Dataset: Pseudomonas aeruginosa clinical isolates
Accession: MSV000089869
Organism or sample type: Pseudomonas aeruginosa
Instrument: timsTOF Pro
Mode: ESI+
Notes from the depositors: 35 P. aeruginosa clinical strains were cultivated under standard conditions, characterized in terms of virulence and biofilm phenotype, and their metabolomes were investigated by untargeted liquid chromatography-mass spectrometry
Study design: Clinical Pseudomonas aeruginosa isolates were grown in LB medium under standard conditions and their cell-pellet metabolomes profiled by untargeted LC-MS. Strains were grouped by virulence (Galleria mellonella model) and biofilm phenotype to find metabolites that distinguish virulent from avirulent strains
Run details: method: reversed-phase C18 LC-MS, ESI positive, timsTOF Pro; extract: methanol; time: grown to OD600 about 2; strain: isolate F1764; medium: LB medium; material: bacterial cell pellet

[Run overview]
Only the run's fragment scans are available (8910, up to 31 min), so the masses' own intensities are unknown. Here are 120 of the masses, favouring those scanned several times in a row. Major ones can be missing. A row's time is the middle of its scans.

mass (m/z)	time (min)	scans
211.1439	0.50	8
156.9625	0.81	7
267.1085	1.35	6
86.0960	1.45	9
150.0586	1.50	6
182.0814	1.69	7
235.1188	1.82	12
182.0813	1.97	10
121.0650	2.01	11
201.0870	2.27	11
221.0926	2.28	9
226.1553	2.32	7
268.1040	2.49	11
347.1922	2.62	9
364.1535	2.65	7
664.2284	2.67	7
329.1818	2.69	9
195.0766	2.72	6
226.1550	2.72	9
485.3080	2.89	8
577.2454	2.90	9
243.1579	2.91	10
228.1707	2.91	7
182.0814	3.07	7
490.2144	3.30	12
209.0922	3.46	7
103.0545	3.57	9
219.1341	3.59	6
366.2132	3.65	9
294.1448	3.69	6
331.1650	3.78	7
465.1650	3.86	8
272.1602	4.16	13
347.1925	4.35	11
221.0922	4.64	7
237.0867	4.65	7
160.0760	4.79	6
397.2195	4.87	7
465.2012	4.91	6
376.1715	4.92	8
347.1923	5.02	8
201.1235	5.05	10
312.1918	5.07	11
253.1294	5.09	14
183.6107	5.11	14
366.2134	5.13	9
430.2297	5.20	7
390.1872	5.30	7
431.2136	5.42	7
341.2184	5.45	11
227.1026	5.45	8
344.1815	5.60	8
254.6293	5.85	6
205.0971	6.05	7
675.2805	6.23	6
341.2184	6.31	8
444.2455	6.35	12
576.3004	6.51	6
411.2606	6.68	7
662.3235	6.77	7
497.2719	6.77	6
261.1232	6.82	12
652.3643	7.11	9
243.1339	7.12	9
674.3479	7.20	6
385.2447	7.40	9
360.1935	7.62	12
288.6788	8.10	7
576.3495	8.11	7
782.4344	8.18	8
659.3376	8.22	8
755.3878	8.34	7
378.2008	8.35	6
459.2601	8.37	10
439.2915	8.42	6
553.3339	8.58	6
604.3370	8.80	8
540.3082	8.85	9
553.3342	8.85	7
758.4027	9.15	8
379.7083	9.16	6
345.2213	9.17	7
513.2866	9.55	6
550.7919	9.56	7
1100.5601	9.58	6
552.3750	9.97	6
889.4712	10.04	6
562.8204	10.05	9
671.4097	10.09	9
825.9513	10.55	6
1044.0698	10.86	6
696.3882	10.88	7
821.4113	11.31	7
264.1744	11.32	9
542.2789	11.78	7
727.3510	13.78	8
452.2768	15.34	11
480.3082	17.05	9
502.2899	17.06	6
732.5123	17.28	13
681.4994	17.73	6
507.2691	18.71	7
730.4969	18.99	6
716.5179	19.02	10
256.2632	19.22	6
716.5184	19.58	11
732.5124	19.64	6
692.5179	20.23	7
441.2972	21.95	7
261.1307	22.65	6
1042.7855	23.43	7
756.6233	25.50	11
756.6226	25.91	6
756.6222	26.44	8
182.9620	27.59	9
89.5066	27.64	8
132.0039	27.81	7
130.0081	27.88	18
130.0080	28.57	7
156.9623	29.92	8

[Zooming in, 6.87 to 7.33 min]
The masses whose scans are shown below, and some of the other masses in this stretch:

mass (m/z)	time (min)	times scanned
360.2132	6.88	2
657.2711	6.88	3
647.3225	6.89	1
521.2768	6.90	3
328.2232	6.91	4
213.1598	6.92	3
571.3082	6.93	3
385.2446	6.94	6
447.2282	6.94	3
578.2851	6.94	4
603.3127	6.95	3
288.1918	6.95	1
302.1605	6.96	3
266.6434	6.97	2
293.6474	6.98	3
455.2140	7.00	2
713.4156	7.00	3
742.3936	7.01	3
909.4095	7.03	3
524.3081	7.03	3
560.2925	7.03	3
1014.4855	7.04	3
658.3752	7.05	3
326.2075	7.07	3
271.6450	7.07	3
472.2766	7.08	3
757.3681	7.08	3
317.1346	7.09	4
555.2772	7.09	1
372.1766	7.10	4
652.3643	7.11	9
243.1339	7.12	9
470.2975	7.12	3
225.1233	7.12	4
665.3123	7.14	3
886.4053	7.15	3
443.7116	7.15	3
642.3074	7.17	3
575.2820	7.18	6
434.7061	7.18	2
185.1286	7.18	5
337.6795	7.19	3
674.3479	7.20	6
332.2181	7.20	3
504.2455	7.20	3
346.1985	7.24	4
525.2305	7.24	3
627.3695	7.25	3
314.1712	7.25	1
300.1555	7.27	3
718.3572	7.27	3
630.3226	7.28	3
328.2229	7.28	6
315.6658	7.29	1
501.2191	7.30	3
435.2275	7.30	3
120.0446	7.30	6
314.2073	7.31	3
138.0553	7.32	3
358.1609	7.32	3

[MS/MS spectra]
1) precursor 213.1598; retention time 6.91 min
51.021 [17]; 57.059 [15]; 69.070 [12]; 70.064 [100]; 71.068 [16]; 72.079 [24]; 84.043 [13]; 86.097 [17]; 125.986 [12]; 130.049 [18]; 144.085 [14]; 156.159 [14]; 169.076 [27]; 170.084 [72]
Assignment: The ion is C11H21N2O2+. Some main peaks are unassigned, so the spectrum may be mixed.

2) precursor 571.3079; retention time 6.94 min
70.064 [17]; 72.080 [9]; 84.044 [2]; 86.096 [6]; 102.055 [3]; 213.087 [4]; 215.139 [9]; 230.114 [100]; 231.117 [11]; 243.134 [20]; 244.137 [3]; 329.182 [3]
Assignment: Fragments with one fitting formula: 86.096 C5H12N+, 72.080 C4H10N+, 70.064 C4H8N+. Commonly read as 70.064 (proline immonium), though other structures fit.

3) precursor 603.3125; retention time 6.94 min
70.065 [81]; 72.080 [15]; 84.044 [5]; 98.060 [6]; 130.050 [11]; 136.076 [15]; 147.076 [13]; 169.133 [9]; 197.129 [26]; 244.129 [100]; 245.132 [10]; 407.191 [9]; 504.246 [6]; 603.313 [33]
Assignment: [M+H]+ of C29H42N6O8; probably CC(C)C(N)C(=O)N1CCCC1C(=O)NC(Cc1ccc(O)cc1)C(=O)N1CCCC1C(=O)NC(CCC(N)=O)C(=O)O or a near isomer. Estimated probability 0.78.
Peaks: 70.065 C4H8N+; 72.080 C4H10N+; 84.044 C4H6NO+; 98.060 C5H8NO+; 130.050 C5H8NO3+; 136.076 C8H10NO+; 147.076 C5H11N2O3+; 169.133 C9H17N2O+; 197.129 C10H17N2O2+; 244.129 C10H18N3O4+; 407.191 C19H27N4O6+ (loss of C10H16N2O2); 504.246 C24H34N5O7+ (loss of C5H9NO); 603.313 precursor

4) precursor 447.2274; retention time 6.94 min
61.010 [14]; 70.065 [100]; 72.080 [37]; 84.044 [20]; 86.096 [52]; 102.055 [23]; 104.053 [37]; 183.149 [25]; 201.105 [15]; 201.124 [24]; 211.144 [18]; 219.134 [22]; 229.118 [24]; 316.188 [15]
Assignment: C19H35N4O6S+; most likely C19H34N4O6S as [M+H]+. No structure assigned. Estimated probability 0.77.
Peaks: 61.010 C2H5S+; 70.065 C4H8N+; 72.080 C4H10N+; 84.044 C4H6NO+; 86.096 C5H12N+; 102.055 C4H8NO2+; 104.053 C4H10NS+; 183.149 C10H19N2O+; 201.105 C9H17N2OS+; 201.124 C9H17N2O3+; 211.144 C11H19N2O2+; 219.134 C9H19N2O4+; 229.118 C10H17N2O4+; 316.188 C14H26N3O5+ (loss of C5H9NOS)

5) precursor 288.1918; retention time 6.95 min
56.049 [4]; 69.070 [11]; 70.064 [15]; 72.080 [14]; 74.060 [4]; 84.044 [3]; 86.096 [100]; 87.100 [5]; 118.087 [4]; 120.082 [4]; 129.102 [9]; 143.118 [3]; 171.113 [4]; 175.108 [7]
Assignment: [M+H]+ of C13H25N3O4; a weak lead is Ile-Gly-Val, CCC(C)C(N)C(=O)NCC(=O)NC(C(=O)O)C(C)C or something close to it. Estimated probability 0.55.
Peaks: 69.070 C5H9+; 70.064 C4H8N+; 72.080 C4H10N+; 86.096 C5H12N+; 129.102 C6H13N2O+ (loss of C7H13NO3); 175.108 C7H15N2O3+ (loss of C6H11NO)

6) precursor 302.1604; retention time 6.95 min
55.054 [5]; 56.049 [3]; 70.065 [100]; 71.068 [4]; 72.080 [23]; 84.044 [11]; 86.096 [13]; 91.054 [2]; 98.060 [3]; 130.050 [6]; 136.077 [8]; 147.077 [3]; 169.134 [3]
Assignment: Fragments with one fitting formula: 136.077 C8H10NO+, 130.050 C5H8NO3+, 86.096 C5H12N+, 84.044 C4H6NO+, 72.080 C4H10N+, 70.065 C4H8N+. Commonly read as 70.065 (proline immonium), though other structures fit. Ranked ion formulas (unconfirmed): C14H24NO6+ 0.55.

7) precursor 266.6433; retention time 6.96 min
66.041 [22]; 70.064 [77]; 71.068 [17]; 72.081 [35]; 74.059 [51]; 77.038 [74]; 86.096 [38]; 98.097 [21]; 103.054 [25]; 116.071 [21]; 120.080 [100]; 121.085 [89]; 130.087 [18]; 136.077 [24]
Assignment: No confident match or formula.

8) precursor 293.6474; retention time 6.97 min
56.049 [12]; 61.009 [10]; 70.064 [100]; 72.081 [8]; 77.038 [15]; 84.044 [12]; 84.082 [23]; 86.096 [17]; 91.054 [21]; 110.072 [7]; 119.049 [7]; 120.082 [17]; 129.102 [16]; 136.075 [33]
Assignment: Fragments with one fitting formula: 91.054 C7H7+, 86.096 C5H12N+, 84.082 C5H10N+, 84.044 C4H6NO+, 77.038 C6H5+, 72.081 C4H10N+, 70.064 C4H8N+, 56.049 C3H6N+. Commonly read as 91.054 (benzyl or tropylium), 86.096 (leucine or isoleucine immonium), 84.082 (lysine or pipecolate immonium), though other structures fit.

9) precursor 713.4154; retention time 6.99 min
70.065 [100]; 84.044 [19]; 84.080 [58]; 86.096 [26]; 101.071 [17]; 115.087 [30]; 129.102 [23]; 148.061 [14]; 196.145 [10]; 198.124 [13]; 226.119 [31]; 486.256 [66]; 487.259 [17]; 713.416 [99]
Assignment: Fragments with one fitting formula: 115.087 C5H11N2O+, 101.071 C4H9N2O+, 86.096 C5H12N+, 84.080 C5H10N+, 84.044 C4H6NO+, 70.065 C4H8N+. Commonly read as 86.096 (leucine or isoleucine immonium), 84.080 (lysine or pipecolate immonium), 84.044 (glutamate or glutamine fragment), though other structures fit.

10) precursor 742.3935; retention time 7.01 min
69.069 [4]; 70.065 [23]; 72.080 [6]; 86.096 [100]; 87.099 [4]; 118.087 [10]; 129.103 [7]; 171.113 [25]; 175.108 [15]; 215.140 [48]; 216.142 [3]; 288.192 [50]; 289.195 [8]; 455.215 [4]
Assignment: Fragments with one fitting formula: 129.103 C6H13N2O+, 118.087 C5H12NO2+, 86.096 C5H12N+, 72.080 C4H10N+, 70.065 C4H8N+. Commonly read as 86.096 (leucine or isoleucine immonium), 70.065 (proline immonium), though other structures fit.

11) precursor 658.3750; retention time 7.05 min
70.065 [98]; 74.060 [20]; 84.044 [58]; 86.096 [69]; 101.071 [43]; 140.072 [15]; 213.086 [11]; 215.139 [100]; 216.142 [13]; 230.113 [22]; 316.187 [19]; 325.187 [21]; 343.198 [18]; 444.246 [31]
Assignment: C29H52N7O10+; most likely C29H51N7O10 as [M+H]+. No structure assigned. Estimated probability 0.94.
Peaks: 70.065 C4H8N+; 74.060 C3H8NO+; 84.044 C4H6NO+; 86.096 C5H12N+; 101.071 C4H9N2O+; 213.086 C9H13N2O4+; 215.139 C10H19N2O3+; 230.113 C9H16N3O4+; 444.246 C19H34N5O7+

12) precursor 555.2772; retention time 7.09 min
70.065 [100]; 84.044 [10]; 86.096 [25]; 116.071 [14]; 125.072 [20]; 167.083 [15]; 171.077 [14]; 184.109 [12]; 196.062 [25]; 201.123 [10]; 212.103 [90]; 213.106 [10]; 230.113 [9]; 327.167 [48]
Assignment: C24H39N6O9+; most likely C24H38N6O9 as [M+H]+. No structure assigned. Estimated probability 0.97.
Peaks: 70.065 C4H8N+; 84.044 C4H6NO+; 86.096 C5H12N+; 116.071 C5H10NO2+; 125.072 C6H9N2O+; 167.083 C8H11N2O2+; 171.077 C7H11N2O3+; 201.123 C9H17N2O3+; 212.103 C9H14N3O3+; 230.113 C9H16N3O4+
Chance of each structure for C24H38N6O9 [M+H]+: 0.19 CCC(C)C(NC(=O)C(N)CC(=O)O)C(=O)N1CCCC1C(=O)NC(CC(N)=O)C(=O)N1CCCC1C(=O)O (in silico); 0.81 not listed

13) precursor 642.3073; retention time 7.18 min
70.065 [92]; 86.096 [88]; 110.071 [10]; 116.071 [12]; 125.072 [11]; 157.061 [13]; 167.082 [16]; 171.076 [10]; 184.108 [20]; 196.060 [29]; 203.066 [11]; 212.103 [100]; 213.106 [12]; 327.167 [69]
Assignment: C27H44N7O11+; most likely C27H43N7O11 as [M+H]+. No structure assigned. Estimated probability 0.94.
Peaks: 70.065 C4H8N+; 86.096 C5H12N+; 110.071 C5H8N3+; 116.071 C5H10NO2+; 125.072 C6H9N2O+; 157.061 C6H9N2O3+; 167.082 C8H11N2O2+; 171.076 C7H11N2O3+; 184.108 C8H14N3O2+; 196.060 C9H10NO4+; 203.066 C7H11N2O5+; 212.103 C9H14N3O3+

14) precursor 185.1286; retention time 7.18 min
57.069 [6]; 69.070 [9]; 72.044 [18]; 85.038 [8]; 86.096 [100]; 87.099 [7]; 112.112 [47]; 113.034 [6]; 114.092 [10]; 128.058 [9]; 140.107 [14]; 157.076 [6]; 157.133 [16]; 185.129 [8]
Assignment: C9H17N2O2+; most likely C9H16N2O2 as [M+H]+. No structure assigned. Estimated probability 0.97.
Peaks: 57.069 C4H9+ (loss of C5H8N2O2); 69.070 C5H9+ (loss of C4H8N2O2); 72.044 C3H6NO+ (loss of C6H11NO); 86.096 C5H12N+ (loss of C4H5NO2); 112.112 C7H14N+ (loss of C2H3NO2); 113.034 C4H5N2O2+ (loss of C5H12); 114.092 C6H12NO+ (loss of C3H5NO); 140.107 C8H14NO+ (loss of CH3NO); 157.133 C8H17N2O+ (loss of CO); 185.129 precursor
Chance of each structure for C9H16N2O2 [M+H]+: 0.32 3-[(2S)-Butan-2-yl]-6-methylpiperazine-2,5-dione, CCC(C)C1NC(=O)C(C)NC1=O; 0.07 3-methyl-6-(2-methylpropyl)piperazine-2,5-dione, CC(C)CC1NC(=O)C(C)NC1=O; 0.61 not listed

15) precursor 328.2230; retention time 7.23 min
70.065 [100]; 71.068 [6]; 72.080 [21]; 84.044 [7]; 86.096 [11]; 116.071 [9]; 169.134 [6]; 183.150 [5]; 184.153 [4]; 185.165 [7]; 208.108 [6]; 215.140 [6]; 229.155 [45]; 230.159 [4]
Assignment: [M+H]+ of C16H29N3O4; a weak lead is Diprotin B, CC(C)CC(NC(=O)C1CCCN1C(=O)C(N)C(C)C)C(=O)O or something close to it. Estimated probability 0.52. Likely class: Carboxylic acids and derivatives.
Peaks: 70.065 C4H8N+; 72.080 C4H10N+; 84.044 C4H6NO+; 86.096 C5H12N+; 116.071 C5H10NO2+; 169.134 C9H17N2O+ (loss of C7H13NO3); 183.150 C10H19N2O+ (loss of C6H11NO3); 185.165 C10H21N2O+ (loss of C6H9NO3); 215.140 C10H19N2O3+ (loss of C6H11NO); 229.155 C11H21N2O3+ (loss of C5H9NO)
Chance of each structure for C16H29N3O4 [M+H]+: 0.30 Diprotin B, CC(C)CC(NC(=O)C1CCCN1C(=O)C(N)C(C)C)C(=O)O; 0.11 CCC(C)C(NC(=O)C1CCCN1C(=O)C(N)C(C)C)C(=O)O; 0.59 not listed

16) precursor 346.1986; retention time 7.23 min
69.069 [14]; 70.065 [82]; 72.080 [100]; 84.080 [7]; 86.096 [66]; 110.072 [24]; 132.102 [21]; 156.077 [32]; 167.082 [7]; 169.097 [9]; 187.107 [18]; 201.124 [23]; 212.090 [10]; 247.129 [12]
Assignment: C15H28N3O6+; most likely C15H27N3O6 as [M+H]+. No structure assigned. This scan alone may not settle the call. Estimated probability 0.81.
Peaks: 69.069 C5H9+; 70.065 C4H8N+; 72.080 C4H10N+; 84.080 C5H10N+; 86.096 C5H12N+; 110.072 C5H8N3+; 132.102 C6H14NO2+; 156.077 C6H10N3O2+ (loss of C9H18O4); 167.082 C8H11N2O2+ (loss of C7H17NO4); 169.097 C8H13N2O2+ (loss of C7H15NO4); 187.107 C8H15N2O3+ (loss of C7H13NO3); 201.124 C9H17N2O3+ (loss of C6H11NO3); 247.129 C10H19N2O5+ (loss of C5H9NO)

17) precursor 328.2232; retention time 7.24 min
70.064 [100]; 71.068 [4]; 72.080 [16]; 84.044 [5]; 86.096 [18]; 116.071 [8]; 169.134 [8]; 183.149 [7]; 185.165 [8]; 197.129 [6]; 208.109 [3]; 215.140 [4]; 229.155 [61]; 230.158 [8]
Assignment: [M+H]+ of C16H29N3O4; a weak lead is Diprotin B, CC(C)CC(NC(=O)C1CCCN1C(=O)C(N)C(C)C)C(=O)O or something close to it. Estimated probability 0.52. Likely class: Carboxylic acids and derivatives.
Peaks: 70.064 C4H8N+; 72.080 C4H10N+; 84.044 C4H6NO+; 86.096 C5H12N+; 116.071 C5H10NO2+; 169.134 C9H17N2O+ (loss of C7H13NO3); 183.149 C10H19N2O+ (loss of C6H11NO3); 185.165 C10H21N2O+ (loss of C6H9NO3); 197.129 C10H17N2O2+ (loss of C6H13NO2); 229.155 C11H21N2O3+ (loss of C5H9NO)
Chance of each structure for C16H29N3O4 [M+H]+: 0.30 Diprotin B, CC(C)CC(NC(=O)C1CCCN1C(=O)C(N)C(C)C)C(=O)O; 0.11 CCC(C)C(NC(=O)C1CCCN1C(=O)C(N)C(C)C)C(=O)O; 0.59 not listed

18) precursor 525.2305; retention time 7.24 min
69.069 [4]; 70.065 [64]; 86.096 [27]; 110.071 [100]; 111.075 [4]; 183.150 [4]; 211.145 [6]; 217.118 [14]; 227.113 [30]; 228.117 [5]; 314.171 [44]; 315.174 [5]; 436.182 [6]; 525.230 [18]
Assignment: C22H33N6O9+; most likely C22H32N6O9 as [M+H]+. No structure assigned. Estimated probability 0.77.
Peaks: 69.069 C5H9+; 70.065 C4H8N+; 86.096 C5H12N+; 110.071 C5H8N3+; 211.145 C11H19N2O2+; 314.171 C14H24N3O5+; 436.182 C19H26N5O7+ (loss of C3H7NO2); 525.230 precursor

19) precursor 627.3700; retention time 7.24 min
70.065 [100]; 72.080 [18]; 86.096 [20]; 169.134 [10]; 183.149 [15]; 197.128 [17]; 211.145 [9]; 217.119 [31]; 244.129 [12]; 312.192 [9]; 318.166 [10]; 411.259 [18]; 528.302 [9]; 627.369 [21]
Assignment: [M+H]+ of C29H50N6O9; a weak lead is CCC(C)C(NC(=O)C1CCCN1C(=O)C(N)C(C)C)C(=O)NC(C(=O)N1CCCC1C(=O)NC(C(=O)O)C(C)O)C(C)O or something close to it. Estimated probability 0.52.
Peaks: 70.065 C4H8N+; 72.080 C4H10N+; 86.096 C5H12N+; 169.134 C9H17N2O+; 183.149 C10H19N2O+; 197.128 C10H17N2O2+; 211.145 C11H19N2O2+; 244.129 C10H18N3O4+; 312.192 C15H26N3O4+; 318.166 C13H24N3O6+; 528.302 C24H42N5O8+ (loss of C5H9NO); 627.369 precursor
Chance of each structure for C29H50N6O9 [M+H]+: 0.12 CCC(C)C(NC(=O)C1CCCN1C(=O)C(N)C(C)C)C(=O)NC(C(=O)N1CCCC1C(=O)NC(C(=O)O)C(C)O)C(C)O; 0.03 CC(C)CC(NC(=O)C1CCCN1C(=O)C(N)C(C)C)C(=O)NC(C(=O)N1CCCC1C(=O)NC(C(=O)O)C(C)O)C(C)O (in silico); 0.85 not listed

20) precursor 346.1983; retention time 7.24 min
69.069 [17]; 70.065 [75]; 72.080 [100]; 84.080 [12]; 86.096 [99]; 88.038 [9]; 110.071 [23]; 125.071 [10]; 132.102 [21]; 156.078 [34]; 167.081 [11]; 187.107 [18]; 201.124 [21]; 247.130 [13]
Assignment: C15H28N3O6+; most likely C15H27N3O6 as [M+H]+. No structure assigned. This scan alone may not settle the call. Estimated probability 0.89.
Peaks: 69.069 C5H9+; 70.065 C4H8N+; 72.080 C4H10N+; 84.080 C5H10N+; 86.096 C5H12N+; 110.071 C5H8N3+; 125.071 C6H9N2O+; 132.102 C6H14NO2+; 156.078 C6H10N3O2+ (loss of C9H18O4); 167.081 C8H11N2O2+ (loss of C7H17NO4); 187.107 C8H15N2O3+ (loss of C7H13NO3); 201.124 C9H17N2O3+ (loss of C6H11NO3); 247.130 C10H19N2O5+ (loss of C5H9NO)

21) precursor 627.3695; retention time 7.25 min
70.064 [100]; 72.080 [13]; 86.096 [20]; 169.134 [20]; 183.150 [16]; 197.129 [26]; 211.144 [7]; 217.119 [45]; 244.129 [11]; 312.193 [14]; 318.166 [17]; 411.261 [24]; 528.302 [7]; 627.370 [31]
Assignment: [M+H]+ of C29H50N6O9; a weak lead is CCC(C)C(NC(=O)C1CCCN1C(=O)C(N)C(C)C)C(=O)NC(C(=O)N1CCCC1C(=O)NC(C(=O)O)C(C)O)C(C)O or something close to it. Estimated probability 0.52. Likely class: Polypeptides.
Peaks: 70.064 C4H8N+; 72.080 C4H10N+; 86.096 C5H12N+; 169.134 C9H17N2O+; 183.150 C10H19N2O+; 197.129 C10H17N2O2+; 211.144 C11H19N2O2+; 244.129 C10H18N3O4+; 312.193 C15H26N3O4+; 318.166 C13H24N3O6+; 528.302 C24H42N5O8+ (loss of C5H9NO); 627.370 precursor
Chance of each structure for C29H50N6O9 [M+H]+: 0.12 CCC(C)C(NC(=O)C1CCCN1C(=O)C(N)C(C)C)C(=O)NC(C(=O)N1CCCC1C(=O)NC(C(=O)O)C(C)O)C(C)O; 0.03 CC(C)CC(NC(=O)C1CCCN1C(=O)C(N)C(C)C)C(=O)NC(C(=O)N1CCCC1C(=O)NC(C(=O)O)C(C)O)C(C)O (in silico); 0.85 not listed

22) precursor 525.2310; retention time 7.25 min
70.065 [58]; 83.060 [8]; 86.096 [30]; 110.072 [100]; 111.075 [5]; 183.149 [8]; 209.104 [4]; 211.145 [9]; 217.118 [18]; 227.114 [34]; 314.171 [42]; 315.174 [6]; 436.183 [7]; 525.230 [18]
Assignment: C22H33N6O9+; most likely C22H32N6O9 as [M+H]+. No structure assigned. Estimated probability 0.77.
Peaks: 70.065 C4H8N+; 83.060 C4H7N2+; 86.096 C5H12N+; 110.072 C5H8N3+; 183.149 C10H19N2O+; 211.145 C11H19N2O2+; 217.118 C9H17N2O4+; 227.114 C9H15N4O3+; 314.171 C14H24N3O5+; 436.183 C19H26N5O7+ (loss of C3H7NO2); 525.230 precursor

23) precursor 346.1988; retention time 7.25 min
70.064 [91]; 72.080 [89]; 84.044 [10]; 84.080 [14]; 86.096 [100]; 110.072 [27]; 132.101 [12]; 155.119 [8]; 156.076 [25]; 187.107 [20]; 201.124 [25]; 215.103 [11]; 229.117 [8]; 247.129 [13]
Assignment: C15H28N3O6+; most likely C15H27N3O6 as [M+H]+. No structure assigned. This scan alone may not settle the call. Estimated probability 0.77.
Peaks: 70.064 C4H8N+; 72.080 C4H10N+; 84.044 C4H6NO+; 84.080 C5H10N+; 86.096 C5H12N+; 110.072 C5H8N3+; 132.101 C6H14NO2+; 155.119 C8H15N2O+ (loss of C7H13NO5); 156.076 C6H10N3O2+ (loss of C9H18O4); 187.107 C8H15N2O3+ (loss of C7H13NO3); 201.124 C9H17N2O3+ (loss of C6H11NO3); 215.103 C9H15N2O4+ (loss of C6H13NO2); 247.129 C10H19N2O5+ (loss of C5H9NO)

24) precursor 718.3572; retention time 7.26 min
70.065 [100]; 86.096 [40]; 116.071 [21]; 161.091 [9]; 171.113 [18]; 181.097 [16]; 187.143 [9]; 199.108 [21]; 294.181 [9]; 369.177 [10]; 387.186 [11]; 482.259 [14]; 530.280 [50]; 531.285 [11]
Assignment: Ion formula probably C30H52N7O13+. This scan alone may not settle the call. Estimated probability 0.65.
Peaks: 70.065 C4H8N+; 86.096 C5H12N+; 116.071 C5H10NO2+; 161.091 C6H13N2O3+; 171.113 C8H15N2O2+; 181.097 C9H13N2O2+; 199.108 C9H15N2O3+; 294.181 C15H24N3O3+

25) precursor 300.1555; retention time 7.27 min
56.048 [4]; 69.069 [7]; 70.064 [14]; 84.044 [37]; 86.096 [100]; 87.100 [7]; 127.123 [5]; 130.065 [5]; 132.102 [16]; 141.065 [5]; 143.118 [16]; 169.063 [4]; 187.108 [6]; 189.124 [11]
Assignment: C13H22N3O5+; most likely C13H21N3O5 as [M+H]+. No structure assigned. Estimated probability 0.75.
Peaks: 69.069 C5H9+; 84.044 C4H6NO+; 86.096 C5H12N+; 127.123 C7H15N2+ (loss of C6H7NO5); 130.065 C9H8N+; 132.102 C6H14NO2+ (loss of C7H8N2O3); 141.065 C6H9N2O2+ (loss of C7H13NO3); 143.118 C7H15N2O+ (loss of C6H7NO4); 187.108 C8H15N2O3+ (loss of C5H7NO2); 189.124 C8H17N2O3+ (loss of C5H5NO2)
Chance of each structure for C13H21N3O5 [M+H]+: 0.13 CCC(C)C(NC(=O)CNC(=O)C1CCC(=O)N1)C(=O)O (in silico); 0.87 not listed

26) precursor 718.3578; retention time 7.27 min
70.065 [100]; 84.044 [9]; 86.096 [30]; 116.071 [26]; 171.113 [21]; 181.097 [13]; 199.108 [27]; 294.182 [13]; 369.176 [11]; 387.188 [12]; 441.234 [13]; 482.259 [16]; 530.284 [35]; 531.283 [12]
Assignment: Ion formula probably C30H52N7O13+. This scan alone may not settle the call. Estimated probability 0.71.
Peaks: 70.065 C4H8N+; 84.044 C4H6NO+; 86.096 C5H12N+; 116.071 C5H10NO2+; 171.113 C8H15N2O2+; 181.097 C9H13N2O2+; 199.108 C9H15N2O3+; 294.182 C15H24N3O3+

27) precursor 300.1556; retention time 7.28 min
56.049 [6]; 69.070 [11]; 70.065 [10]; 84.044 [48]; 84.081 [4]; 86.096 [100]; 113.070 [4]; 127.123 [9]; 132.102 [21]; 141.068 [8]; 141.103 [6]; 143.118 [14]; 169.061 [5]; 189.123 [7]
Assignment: C13H22N3O5+; most likely C13H21N3O5 as [M+H]+. No structure assigned. Estimated probability 0.75.
Peaks: 56.049 C3H6N+; 69.070 C5H9+; 70.065 C4H8N+; 84.044 C4H6NO+; 84.081 C5H10N+; 86.096 C5H12N+; 113.070 C5H9N2O+ (loss of C8H13NO4); 127.123 C7H15N2+ (loss of C6H7NO5); 132.102 C6H14NO2+ (loss of C7H8N2O3); 141.103 C7H13N2O+ (loss of C6H9NO4); 143.118 C7H15N2O+ (loss of C6H7NO4); 169.061 C7H9N2O3+ (loss of C6H13NO2); 189.123 C8H17N2O3+ (loss of C5H5NO2)
Chance of each structure for C13H21N3O5 [M+H]+: 0.13 CCC(C)C(NC(=O)CNC(=O)C1CCC(=O)N1)C(=O)O (in silico); 0.87 not listed

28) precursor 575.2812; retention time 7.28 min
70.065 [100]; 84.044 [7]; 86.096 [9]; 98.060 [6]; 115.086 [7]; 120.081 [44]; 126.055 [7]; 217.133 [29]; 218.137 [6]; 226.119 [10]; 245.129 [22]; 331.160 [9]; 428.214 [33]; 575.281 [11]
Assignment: [M+H]+ of C27H38N6O8; probably NC(=O)CCC(NC(=O)C1CCCN1C(=O)C1CCCN1C(=O)C(N)Cc1ccccc1)C(=O)NC(CO)C(=O)O or a near isomer. Estimated probability 0.72.
Peaks: 70.065 C4H8N+; 84.044 C4H6NO+; 86.096 C5H12N+; 98.060 C5H8NO+; 115.086 C5H11N2O+; 120.081 C8H10N+; 126.055 C6H8NO2+; 217.133 C13H17N2O+; 226.119 C10H16N3O3+; 245.129 C14H17N2O2+; 331.160 C13H23N4O6+; 428.214 C18H30N5O7+ (loss of C9H9NO); 575.281 precursor

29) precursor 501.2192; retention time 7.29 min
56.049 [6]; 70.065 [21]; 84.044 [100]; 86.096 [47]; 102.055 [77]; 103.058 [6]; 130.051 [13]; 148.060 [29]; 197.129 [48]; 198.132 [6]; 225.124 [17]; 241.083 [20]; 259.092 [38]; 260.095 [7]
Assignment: C21H33N4O10+; most likely C21H32N4O10 as [M+H]+. No structure assigned. Estimated probability 0.87.
Peaks: 56.049 C3H6N+; 70.065 C4H8N+; 84.044 C4H6NO+; 86.096 C5H12N+; 102.055 C4H8NO2+; 130.051 C5H8NO3+; 148.060 C5H10NO4+; 197.129 C10H17N2O2+; 225.124 C11H17N2O3+; 241.083 C10H13N2O5+; 259.092 C10H15N2O6+
Chance of each structure for C21H32N4O10 [M+H]+: 0.13 CC(C)CC(NC(=O)C1CCC(=O)N1)C(=O)NC(CCC(=O)O)C(=O)NC(CCC(=O)O)C(=O)O (in silico); 0.05 CCC(C)C(NC(=O)C1CCC(=O)N1)C(=O)NC(CCC(=O)O)C(=O)NC(CCC(=O)O)C(=O)O (in silico); 0.82 not listed

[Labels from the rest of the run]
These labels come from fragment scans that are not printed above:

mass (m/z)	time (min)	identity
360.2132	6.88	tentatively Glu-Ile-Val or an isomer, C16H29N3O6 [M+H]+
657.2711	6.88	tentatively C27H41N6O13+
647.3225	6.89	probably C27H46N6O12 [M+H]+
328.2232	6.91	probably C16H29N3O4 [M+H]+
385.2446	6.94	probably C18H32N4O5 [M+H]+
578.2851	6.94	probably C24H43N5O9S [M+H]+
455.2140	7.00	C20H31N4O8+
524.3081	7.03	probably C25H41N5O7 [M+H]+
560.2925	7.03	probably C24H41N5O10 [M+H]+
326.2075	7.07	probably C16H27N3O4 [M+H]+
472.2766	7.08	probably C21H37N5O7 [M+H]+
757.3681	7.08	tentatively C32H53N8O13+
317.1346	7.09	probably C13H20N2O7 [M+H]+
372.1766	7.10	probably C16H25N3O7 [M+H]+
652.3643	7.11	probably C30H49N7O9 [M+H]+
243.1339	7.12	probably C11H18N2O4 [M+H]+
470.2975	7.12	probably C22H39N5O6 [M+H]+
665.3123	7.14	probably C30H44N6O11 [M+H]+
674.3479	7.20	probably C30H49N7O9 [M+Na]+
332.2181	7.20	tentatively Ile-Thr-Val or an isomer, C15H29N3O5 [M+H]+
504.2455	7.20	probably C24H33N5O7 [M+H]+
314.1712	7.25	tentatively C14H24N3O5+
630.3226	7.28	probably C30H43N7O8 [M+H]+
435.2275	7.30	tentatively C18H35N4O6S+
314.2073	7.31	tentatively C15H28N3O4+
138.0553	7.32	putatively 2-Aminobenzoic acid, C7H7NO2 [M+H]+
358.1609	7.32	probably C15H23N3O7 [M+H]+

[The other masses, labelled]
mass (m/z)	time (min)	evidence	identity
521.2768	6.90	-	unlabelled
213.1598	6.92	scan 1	probably C11H21N2O2+ (the spectrum may be mixed)
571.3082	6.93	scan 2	unlabelled
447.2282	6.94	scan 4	probably C19H34N4O6S [M+H]+
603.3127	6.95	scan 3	likely CC(C)C(N)C(=O)N1CCCC1C(=O)NC(Cc1ccc(O)cc1)C(=O)N1CCCC1C(=O)NC(CCC(N)=O)C(=O)O or an isomer, C29H42N6O8 [M+H]+
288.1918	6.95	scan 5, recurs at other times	tentatively Ile-Gly-Val or an isomer, C13H25N3O4 [M+H]+ (perhaps background, or a peak's tail)
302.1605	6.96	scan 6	unlabelled
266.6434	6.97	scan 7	unlabelled
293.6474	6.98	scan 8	unlabelled
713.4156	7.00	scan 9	unlabelled
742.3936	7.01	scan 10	unlabelled
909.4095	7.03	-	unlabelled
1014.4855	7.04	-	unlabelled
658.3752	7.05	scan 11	probably C29H51N7O10 [M+H]+
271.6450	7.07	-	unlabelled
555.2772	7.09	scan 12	probably C24H38N6O9 [M+H]+
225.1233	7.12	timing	probably [M+H-H2O]+ of the molecule that gives 243.1339 (C11H18N2O4)
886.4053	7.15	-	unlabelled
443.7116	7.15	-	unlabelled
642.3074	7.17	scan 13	probably C27H43N7O11 [M+H]+
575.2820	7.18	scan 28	likely NC(=O)CCC(NC(=O)C1CCCN1C(=O)C1CCCN1C(=O)C(N)Cc1ccccc1)C(=O)NC(CO)C(=O)O or an isomer, C27H38N6O8 [M+H]+
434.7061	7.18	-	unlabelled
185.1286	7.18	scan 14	probably C9H16N2O2 [M+H]+
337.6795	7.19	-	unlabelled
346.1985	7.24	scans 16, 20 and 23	probably C15H27N3O6 [M+H]+
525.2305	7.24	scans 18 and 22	probably C22H32N6O9 [M+H]+
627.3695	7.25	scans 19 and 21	tentatively CCC(C)C(NC(=O)C1CCCN1C(=O)C(N)C(C)C)C(=O)NC(C(=O)N1CCCC1C(=O)NC(C(=O)O)C(C)O)C(C)O or an isomer, C29H50N6O9 [M+H]+
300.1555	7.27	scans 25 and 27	probably C13H21N3O5 [M+H]+
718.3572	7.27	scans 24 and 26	tentatively C30H52N7O13+
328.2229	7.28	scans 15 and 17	tentatively Diprotin B or an isomer, C16H29N3O4 [M+H]+
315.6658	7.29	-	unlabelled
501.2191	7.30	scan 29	probably C21H32N4O10 [M+H]+
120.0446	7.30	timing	probably [M+H-H2O]+ of the molecule that gives 138.0553 (putatively 2-Aminobenzoic acid)

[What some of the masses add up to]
- At 7.12 min, 2 masses probably come from one molecule, C11H18N2O4: 243.1339 [M+H]+ and 225.1233 [M+H-H2O]+.
- At 7.32 min, 2 masses probably come from one molecule, putatively 2-Aminobenzoic acid (C7H7NO2): 138.0553 [M+H]+ and 120.0446 [M+H-H2O]+.